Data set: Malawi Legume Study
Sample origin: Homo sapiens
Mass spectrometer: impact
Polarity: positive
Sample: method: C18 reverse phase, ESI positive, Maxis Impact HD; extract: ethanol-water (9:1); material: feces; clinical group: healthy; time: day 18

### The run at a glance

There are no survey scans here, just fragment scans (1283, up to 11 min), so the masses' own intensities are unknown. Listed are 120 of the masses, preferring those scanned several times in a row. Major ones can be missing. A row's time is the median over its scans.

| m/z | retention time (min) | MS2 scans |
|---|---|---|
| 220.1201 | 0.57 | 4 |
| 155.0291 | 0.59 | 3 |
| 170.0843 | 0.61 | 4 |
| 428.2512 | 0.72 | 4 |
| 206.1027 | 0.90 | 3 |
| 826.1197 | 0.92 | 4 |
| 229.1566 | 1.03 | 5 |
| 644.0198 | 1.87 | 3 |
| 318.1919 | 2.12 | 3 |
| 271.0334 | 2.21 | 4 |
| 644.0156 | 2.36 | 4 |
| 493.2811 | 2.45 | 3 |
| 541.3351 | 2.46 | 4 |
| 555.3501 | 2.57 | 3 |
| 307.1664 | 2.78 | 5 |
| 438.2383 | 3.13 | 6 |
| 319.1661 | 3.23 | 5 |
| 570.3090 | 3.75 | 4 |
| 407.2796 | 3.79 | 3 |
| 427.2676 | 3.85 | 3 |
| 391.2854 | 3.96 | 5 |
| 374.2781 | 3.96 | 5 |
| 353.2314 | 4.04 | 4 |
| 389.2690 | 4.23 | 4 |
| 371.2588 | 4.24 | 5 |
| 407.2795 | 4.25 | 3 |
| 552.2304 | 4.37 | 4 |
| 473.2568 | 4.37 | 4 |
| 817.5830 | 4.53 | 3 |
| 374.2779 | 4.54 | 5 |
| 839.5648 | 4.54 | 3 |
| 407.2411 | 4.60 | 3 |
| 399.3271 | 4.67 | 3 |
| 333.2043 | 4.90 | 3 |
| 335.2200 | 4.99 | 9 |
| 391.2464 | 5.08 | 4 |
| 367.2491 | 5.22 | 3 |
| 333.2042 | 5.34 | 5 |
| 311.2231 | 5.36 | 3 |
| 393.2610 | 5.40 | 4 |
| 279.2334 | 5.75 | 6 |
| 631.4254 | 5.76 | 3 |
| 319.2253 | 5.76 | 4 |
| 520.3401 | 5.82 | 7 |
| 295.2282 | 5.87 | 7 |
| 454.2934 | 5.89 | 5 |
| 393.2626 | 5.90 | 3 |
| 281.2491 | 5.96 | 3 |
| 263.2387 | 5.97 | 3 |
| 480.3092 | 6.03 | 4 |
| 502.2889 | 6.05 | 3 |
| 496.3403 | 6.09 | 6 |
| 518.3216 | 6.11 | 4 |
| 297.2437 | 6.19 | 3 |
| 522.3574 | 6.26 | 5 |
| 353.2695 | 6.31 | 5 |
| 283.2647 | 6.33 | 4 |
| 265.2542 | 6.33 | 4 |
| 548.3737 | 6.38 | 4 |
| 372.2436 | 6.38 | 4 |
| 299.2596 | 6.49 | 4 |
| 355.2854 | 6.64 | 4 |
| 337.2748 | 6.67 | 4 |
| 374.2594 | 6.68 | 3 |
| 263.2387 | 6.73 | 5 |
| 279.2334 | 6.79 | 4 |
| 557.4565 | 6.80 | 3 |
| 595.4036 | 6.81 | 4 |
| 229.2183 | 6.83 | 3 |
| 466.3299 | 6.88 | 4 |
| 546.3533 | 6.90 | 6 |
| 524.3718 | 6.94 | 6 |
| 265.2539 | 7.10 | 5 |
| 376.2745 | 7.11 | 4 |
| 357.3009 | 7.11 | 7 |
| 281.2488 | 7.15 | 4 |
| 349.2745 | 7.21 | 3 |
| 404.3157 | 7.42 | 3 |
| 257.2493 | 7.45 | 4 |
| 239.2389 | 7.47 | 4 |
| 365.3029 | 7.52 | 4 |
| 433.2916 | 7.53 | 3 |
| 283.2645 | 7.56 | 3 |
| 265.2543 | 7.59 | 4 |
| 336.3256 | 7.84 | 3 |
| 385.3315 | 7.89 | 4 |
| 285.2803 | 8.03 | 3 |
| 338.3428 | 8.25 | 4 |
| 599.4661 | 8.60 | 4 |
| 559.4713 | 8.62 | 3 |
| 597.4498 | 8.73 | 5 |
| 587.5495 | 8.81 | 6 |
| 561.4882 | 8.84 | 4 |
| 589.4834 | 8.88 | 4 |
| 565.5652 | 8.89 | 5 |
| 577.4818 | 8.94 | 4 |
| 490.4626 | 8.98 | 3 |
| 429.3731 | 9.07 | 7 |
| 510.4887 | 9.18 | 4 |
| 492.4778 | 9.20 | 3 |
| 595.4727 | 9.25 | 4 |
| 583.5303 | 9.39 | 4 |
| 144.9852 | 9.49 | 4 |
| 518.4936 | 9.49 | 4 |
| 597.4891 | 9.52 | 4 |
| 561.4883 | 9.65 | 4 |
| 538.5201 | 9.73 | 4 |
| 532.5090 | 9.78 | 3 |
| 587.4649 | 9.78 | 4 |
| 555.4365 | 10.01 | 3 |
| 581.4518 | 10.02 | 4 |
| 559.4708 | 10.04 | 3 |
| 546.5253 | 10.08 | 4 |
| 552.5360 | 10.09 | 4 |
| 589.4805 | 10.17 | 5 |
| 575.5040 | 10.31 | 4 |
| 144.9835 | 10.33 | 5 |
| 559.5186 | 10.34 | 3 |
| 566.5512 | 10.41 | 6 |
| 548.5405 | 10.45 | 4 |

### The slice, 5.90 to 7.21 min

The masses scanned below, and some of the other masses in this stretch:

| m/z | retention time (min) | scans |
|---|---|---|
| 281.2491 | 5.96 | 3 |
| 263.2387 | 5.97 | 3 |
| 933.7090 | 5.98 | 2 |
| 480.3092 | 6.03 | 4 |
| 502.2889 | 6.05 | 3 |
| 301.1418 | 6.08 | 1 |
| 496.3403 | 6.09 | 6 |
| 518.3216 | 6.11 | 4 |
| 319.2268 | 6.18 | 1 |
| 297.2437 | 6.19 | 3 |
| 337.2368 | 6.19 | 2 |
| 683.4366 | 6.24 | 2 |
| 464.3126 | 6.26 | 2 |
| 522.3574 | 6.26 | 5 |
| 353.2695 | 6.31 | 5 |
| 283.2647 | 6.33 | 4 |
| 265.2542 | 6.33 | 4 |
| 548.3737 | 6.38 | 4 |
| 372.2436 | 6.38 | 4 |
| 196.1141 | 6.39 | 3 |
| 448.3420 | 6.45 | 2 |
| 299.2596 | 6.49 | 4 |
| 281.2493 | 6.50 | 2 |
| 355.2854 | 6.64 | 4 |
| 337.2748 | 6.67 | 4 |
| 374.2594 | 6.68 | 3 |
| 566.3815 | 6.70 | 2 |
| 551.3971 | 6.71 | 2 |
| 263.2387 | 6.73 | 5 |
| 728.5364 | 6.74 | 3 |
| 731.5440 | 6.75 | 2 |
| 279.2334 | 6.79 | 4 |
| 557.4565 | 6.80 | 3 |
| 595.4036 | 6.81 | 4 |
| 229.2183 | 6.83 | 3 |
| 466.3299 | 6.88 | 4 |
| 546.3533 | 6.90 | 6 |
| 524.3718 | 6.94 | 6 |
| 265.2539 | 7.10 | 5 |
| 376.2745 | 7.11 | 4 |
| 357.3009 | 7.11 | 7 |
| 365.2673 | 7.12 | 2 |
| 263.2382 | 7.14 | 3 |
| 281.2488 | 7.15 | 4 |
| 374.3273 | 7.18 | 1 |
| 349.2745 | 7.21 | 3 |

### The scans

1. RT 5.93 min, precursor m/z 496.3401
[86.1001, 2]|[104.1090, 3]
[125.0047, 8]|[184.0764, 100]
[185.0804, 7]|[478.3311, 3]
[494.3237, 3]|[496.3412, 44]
The ion is C24H51NO7P+. (p = 0.99).
Fragment ions:
- m/z 184.0764 C12H10NO+
- m/z 496.3412 C24H51NO7P+ (precursor)

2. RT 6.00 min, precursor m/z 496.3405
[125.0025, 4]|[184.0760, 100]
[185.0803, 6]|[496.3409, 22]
The ion is C24H51NO7P+. (p = 0.99).
Fragment ions:
- m/z 184.0760 C12H10NO+
- m/z 496.3409 C24H51NO7P+ (precursor)

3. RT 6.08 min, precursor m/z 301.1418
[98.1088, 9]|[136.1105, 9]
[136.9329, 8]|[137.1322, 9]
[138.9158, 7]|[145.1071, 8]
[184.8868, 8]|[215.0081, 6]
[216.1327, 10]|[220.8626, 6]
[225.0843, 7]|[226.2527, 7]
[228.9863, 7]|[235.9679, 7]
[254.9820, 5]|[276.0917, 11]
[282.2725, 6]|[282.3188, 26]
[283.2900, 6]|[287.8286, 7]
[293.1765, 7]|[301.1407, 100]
Tentative composition C16H22NaO4+. This scan alone may not settle the call.

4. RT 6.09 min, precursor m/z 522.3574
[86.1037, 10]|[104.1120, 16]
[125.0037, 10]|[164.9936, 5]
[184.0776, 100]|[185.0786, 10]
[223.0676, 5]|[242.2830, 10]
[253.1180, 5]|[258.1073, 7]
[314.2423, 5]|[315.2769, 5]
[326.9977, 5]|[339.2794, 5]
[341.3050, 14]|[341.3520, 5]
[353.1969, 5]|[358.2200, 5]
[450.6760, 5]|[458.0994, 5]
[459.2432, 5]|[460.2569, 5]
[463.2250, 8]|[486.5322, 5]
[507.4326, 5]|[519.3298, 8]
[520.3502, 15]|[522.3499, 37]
The ion is C26H53NO7P+. Much of the strong signal is not assigned to this ion.

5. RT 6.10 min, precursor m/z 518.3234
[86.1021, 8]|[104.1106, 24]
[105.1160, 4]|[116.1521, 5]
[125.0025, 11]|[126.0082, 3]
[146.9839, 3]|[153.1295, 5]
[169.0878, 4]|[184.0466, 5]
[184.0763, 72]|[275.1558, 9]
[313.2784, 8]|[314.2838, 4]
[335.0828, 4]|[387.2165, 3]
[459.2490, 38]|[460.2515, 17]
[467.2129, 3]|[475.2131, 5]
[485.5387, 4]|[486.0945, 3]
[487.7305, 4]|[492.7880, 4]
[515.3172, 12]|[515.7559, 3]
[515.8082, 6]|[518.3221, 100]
The ion is C24H50NNaO7P+. This scan alone may not settle the call. (p = 0.96).
Fragment ions:
- m/z 146.9839 C4H4O4P+
- m/z 184.0763 C12H10NO+
- m/z 459.2490 C21H41NaO7P+ (loss of C3H9N)
- m/z 518.3221 C24H50NNaO7P+ (precursor)

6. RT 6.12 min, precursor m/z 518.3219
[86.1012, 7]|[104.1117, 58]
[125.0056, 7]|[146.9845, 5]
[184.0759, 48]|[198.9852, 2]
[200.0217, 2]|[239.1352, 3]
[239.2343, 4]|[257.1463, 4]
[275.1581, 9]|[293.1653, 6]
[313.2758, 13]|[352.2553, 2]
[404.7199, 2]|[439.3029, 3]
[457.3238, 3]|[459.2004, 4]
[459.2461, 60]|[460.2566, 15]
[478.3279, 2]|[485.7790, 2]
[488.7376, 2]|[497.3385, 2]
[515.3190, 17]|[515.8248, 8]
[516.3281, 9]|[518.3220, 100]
Likely the lipid LPC 16:0 (C24H50NO7P, [M+Na]+). (p = 0.86).
Fragment ions:
- m/z 146.9845 C4H4O4P+
- m/z 184.0759 C12H10NO+
- m/z 313.2758 C19H37O3+
- m/z 459.2461 C21H41NaO7P+ (loss of C3H9N)
- m/z 518.3220 C24H50NNaO7P+ (precursor)

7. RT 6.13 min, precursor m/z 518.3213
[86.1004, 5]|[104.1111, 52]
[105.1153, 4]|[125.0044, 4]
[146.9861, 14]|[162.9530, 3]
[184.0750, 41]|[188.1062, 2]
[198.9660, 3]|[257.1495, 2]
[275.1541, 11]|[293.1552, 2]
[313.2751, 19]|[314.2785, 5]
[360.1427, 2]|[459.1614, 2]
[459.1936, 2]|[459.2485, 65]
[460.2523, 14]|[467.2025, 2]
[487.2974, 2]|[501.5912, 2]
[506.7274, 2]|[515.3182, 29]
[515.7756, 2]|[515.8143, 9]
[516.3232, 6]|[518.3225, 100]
Likely the lipid LPC 16:0 (C24H50NO7P, [M+Na]+). (p = 0.87).
Fragment ions:
- m/z 313.2751 C19H37O3+
- m/z 459.2485 C21H41NaO7P+ (loss of C3H9N)
- m/z 518.3225 C24H50NNaO7P+ (precursor)

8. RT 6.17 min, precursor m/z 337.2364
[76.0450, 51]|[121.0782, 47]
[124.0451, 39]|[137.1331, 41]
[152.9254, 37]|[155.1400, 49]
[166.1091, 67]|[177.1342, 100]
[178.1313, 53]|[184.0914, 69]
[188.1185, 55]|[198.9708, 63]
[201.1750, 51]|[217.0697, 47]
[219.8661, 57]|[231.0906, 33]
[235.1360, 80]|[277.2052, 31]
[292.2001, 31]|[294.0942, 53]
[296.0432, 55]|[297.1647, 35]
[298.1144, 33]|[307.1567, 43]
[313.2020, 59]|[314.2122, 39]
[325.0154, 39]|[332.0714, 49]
Tentative composition C20H33O4+. This scan alone may not settle the call.

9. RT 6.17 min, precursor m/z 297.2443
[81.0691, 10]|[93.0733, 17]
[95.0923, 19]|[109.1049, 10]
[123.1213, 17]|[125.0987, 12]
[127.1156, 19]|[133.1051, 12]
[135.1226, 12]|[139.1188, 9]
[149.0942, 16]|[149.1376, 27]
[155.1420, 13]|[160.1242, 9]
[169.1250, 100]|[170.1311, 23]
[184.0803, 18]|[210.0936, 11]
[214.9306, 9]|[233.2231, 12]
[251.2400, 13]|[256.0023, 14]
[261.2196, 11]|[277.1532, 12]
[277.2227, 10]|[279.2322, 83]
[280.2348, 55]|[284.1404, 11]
Tentative composition C18H33O3+. Much of the strong signal is not assigned to this ion.

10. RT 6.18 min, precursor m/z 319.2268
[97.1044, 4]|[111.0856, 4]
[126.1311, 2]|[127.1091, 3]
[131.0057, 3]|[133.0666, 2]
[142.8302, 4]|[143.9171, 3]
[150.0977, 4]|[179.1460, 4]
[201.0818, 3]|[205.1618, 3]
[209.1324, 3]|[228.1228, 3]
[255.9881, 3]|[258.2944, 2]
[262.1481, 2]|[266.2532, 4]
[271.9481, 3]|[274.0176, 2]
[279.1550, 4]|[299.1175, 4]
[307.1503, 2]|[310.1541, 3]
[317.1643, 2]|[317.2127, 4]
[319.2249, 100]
Tentative composition C20H31O3+. This scan alone may not settle the call.

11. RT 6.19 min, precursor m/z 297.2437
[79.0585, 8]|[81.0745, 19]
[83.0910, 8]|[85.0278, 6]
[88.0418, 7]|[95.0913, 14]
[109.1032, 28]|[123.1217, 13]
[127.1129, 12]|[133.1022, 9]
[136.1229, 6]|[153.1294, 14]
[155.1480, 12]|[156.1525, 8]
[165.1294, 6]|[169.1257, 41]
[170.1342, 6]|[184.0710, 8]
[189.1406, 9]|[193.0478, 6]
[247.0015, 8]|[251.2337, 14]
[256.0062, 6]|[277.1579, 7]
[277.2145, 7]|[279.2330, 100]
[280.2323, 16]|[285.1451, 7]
The ion is C18H33O3+. Much of the strong signal is not assigned to this ion.

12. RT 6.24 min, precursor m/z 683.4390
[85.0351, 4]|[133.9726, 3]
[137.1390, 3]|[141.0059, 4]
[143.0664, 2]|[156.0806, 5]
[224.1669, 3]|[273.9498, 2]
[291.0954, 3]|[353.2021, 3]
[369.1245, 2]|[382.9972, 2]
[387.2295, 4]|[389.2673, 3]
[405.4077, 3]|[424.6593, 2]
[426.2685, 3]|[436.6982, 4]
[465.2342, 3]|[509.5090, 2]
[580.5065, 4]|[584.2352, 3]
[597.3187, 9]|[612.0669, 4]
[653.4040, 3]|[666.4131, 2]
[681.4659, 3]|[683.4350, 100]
Losses from the precursor: NH3 to 666.4131. No confident formula. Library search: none.

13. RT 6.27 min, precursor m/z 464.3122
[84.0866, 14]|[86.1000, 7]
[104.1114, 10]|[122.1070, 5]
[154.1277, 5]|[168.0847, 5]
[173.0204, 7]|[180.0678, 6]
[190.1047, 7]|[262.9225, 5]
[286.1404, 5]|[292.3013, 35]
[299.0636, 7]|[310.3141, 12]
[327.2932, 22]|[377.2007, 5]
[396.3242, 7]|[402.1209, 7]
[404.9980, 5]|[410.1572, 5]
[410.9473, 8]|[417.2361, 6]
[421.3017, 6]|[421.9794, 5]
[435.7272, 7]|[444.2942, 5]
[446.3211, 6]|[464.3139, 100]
The ion is C23H47NO6P+. This scan alone may not settle the call.

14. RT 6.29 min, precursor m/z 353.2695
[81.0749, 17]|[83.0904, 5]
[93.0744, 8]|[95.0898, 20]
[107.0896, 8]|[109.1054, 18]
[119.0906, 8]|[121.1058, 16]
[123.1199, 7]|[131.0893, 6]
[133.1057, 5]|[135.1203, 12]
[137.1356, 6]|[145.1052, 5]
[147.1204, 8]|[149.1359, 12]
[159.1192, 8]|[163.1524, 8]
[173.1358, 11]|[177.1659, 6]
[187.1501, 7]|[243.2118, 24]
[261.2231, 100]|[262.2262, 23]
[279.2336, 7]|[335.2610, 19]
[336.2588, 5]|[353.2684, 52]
Tentative composition C21H37O4+. This scan alone may not settle the call. (p = 0.90).
Fragment ions:
- m/z 243.2118 C18H27+
- m/z 261.2231 C18H29O+ (loss of C3H8O3)
- m/z 279.2336 C18H31O2+ (loss of C3H6O2)
- m/z 335.2610 C21H35O3+ (loss of H2O)
- m/z 353.2684 C21H37O4+ (precursor)

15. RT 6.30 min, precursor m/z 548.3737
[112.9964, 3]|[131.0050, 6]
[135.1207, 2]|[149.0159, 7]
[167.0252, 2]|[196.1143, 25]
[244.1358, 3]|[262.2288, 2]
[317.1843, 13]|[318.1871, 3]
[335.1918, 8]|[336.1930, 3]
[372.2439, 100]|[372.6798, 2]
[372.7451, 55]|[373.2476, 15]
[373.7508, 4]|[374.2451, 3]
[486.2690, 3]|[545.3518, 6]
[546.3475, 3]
Tentative composition C28H55NO7P+. This scan alone may not settle the call.

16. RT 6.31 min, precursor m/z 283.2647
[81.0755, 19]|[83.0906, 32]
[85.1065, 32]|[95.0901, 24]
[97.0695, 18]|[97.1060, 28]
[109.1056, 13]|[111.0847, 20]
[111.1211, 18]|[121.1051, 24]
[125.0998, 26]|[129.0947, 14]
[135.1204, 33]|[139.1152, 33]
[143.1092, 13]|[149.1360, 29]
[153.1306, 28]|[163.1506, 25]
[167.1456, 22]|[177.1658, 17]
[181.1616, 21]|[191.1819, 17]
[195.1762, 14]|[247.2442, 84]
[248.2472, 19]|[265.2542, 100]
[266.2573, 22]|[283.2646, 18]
Ion C18H35O2+, likely [M+H]+ of C18H34O2; structure open. Much of the strong signal is not assigned to this ion.

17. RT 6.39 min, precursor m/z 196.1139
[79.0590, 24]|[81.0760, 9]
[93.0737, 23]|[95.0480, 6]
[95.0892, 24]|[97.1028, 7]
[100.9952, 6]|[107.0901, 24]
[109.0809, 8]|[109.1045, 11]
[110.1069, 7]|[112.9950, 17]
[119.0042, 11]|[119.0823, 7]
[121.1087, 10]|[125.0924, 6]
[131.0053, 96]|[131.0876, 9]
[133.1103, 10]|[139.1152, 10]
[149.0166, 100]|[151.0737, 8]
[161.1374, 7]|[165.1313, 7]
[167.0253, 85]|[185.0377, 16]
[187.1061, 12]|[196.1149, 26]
Tentative composition C14H14N+. Possibly formed in the source. Much of the strong signal is not assigned to this ion.

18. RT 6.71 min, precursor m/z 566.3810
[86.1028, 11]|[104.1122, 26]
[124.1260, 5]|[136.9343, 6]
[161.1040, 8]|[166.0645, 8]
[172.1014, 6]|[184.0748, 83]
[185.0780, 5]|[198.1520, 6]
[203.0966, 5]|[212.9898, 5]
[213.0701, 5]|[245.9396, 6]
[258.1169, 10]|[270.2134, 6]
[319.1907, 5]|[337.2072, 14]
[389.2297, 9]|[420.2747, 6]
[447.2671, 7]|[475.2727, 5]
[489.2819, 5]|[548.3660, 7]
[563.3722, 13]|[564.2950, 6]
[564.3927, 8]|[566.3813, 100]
Tentative composition C28H57NO8P+. (p = 0.56). Likely class: Glycerophospholipids.
Fragment ions:
- m/z 166.0645 C12H8N+
- m/z 389.2297 C16H38O8P+
- m/z 566.3813 C28H57NO8P+ (precursor)

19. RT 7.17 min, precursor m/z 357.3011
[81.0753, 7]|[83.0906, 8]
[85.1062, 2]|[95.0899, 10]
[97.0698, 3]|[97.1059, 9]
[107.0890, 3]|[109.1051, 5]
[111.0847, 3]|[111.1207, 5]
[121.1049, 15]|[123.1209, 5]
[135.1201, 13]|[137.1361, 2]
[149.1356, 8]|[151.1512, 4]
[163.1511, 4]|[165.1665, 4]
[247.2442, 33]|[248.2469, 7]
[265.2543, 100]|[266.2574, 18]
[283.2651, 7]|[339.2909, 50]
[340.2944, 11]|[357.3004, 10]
MG 18:1, C21H40O4, [M+H]+ (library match).
Fragment ions:
- m/z 247.2442 C18H31+
- m/z 265.2543 C18H33O+ (loss of C3H8O3)
- m/z 283.2651 C18H35O2+ (loss of C3H6O2)
- m/z 339.2909 C21H39O3+ (loss of H2O)
- m/z 357.3004 C21H41O4+ (precursor)

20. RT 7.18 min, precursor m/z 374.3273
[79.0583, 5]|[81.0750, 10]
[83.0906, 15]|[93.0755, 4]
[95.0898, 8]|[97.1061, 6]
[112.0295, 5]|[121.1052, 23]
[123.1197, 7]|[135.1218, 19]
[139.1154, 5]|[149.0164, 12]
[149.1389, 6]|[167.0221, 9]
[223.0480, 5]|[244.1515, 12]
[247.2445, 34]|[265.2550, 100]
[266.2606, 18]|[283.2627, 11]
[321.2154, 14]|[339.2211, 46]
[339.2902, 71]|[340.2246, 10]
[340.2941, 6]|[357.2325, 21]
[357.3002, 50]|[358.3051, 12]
Comes out with scan 19, and the two masses fit one molecule, C21H40O4, as [M+H]+ there and [M+NH4]+ here. That would make the ion C21H44NO4+.
Fragment ions:
- m/z 265.2550 C18H33O+
- m/z 283.2627 C18H35O2+ (loss of C3H9NO2)
- m/z 339.2902 C21H39O3+ (loss of H2O + NH3)
- m/z 357.3002 C21H41O4+ (loss of NH3)

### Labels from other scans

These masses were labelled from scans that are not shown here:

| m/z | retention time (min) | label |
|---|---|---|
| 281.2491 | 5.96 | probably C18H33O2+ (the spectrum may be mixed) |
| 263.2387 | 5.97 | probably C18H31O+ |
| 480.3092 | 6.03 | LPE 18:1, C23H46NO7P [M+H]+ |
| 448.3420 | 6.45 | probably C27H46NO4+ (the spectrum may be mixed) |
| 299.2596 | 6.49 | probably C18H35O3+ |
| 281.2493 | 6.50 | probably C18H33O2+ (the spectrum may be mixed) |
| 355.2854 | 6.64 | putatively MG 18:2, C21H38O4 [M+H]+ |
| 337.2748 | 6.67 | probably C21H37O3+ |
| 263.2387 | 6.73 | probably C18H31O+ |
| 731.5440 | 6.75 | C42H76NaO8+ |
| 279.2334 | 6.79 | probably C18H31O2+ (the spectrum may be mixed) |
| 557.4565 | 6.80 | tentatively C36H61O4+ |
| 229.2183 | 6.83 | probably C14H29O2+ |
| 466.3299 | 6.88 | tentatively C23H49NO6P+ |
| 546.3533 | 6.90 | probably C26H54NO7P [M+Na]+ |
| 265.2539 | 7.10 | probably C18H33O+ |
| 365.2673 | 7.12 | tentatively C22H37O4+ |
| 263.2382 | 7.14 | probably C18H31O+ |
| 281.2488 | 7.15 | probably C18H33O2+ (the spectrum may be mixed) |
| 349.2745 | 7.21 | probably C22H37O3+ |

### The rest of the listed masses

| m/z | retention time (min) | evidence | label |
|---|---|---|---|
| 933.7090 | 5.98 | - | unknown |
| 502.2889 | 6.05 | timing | probably [M+Na]+ of the molecule that gives 480.3092 (LPE 18:1) |
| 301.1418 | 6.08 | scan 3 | tentatively C16H22NaO4+ |
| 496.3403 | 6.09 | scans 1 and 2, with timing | probably [M+H]+ of the molecule that gives 518.3216 (likely LPC 16:0) |
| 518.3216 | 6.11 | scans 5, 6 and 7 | likely LPC 16:0, C24H50NO7P [M+Na]+ |
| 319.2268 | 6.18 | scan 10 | tentatively C20H31O3+ |
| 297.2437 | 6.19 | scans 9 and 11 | tentatively C18H33O3+ (the spectrum may be mixed) |
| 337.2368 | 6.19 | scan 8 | tentatively C20H33O4+ |
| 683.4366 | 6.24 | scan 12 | unknown |
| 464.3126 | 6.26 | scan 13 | probably C23H47NO6P+ |
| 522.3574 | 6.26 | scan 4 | probably C26H53NO7P+ (the spectrum may be mixed) |
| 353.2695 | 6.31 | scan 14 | tentatively C21H37O4+ |
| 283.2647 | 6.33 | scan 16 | probably C18H34O2 [M+H]+ (the spectrum may be mixed) |
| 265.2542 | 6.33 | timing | probably [M+H-H2O]+ of the molecule that gives 283.2647 (C18H34O2) |
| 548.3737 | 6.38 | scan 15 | tentatively C28H55NO7P+ |
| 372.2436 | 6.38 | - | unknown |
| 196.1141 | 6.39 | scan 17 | tentatively C14H14N+ (the spectrum may be mixed) |
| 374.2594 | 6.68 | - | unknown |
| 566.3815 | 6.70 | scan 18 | tentatively C28H57NO8P+ |
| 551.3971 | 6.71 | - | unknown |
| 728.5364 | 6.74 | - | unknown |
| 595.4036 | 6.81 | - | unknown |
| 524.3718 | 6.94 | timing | probably [M+H]+ of the molecule that gives 546.3533 (C26H54NO7P) |
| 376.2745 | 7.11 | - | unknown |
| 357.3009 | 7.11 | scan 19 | putatively MG 18:1, C21H40O4 [M+H]+ |
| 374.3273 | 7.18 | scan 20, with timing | probably [M+NH4]+ of the molecule that gives 357.3009 (putatively MG 18:1) |

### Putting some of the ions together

- At 6.03 min, 2 masses probably come from one molecule, LPE 18:1 (C23H46NO7P): 480.3092 [M+H]+ and 502.2889 [M+Na]+.
- At 6.11 min, 2 masses probably come from one molecule, likely LPC 16:0 (C24H50NO7P): 518.3216 [M+Na]+ and 496.3403 [M+H]+.
- At 6.33 min, 2 masses probably come from one molecule, C18H34O2: 283.2647 [M+H]+ and 265.2542 [M+H-H2O]+.
- At 6.90 min, 2 masses probably come from one molecule, C26H54NO7P: 546.3533 [M+Na]+ and 524.3718 [M+H]+.
- At 7.11 min, 2 masses probably come from one molecule, putatively MG 18:1 (C21H40O4): 357.3009 [M+H]+ and 374.3273 [M+NH4]+.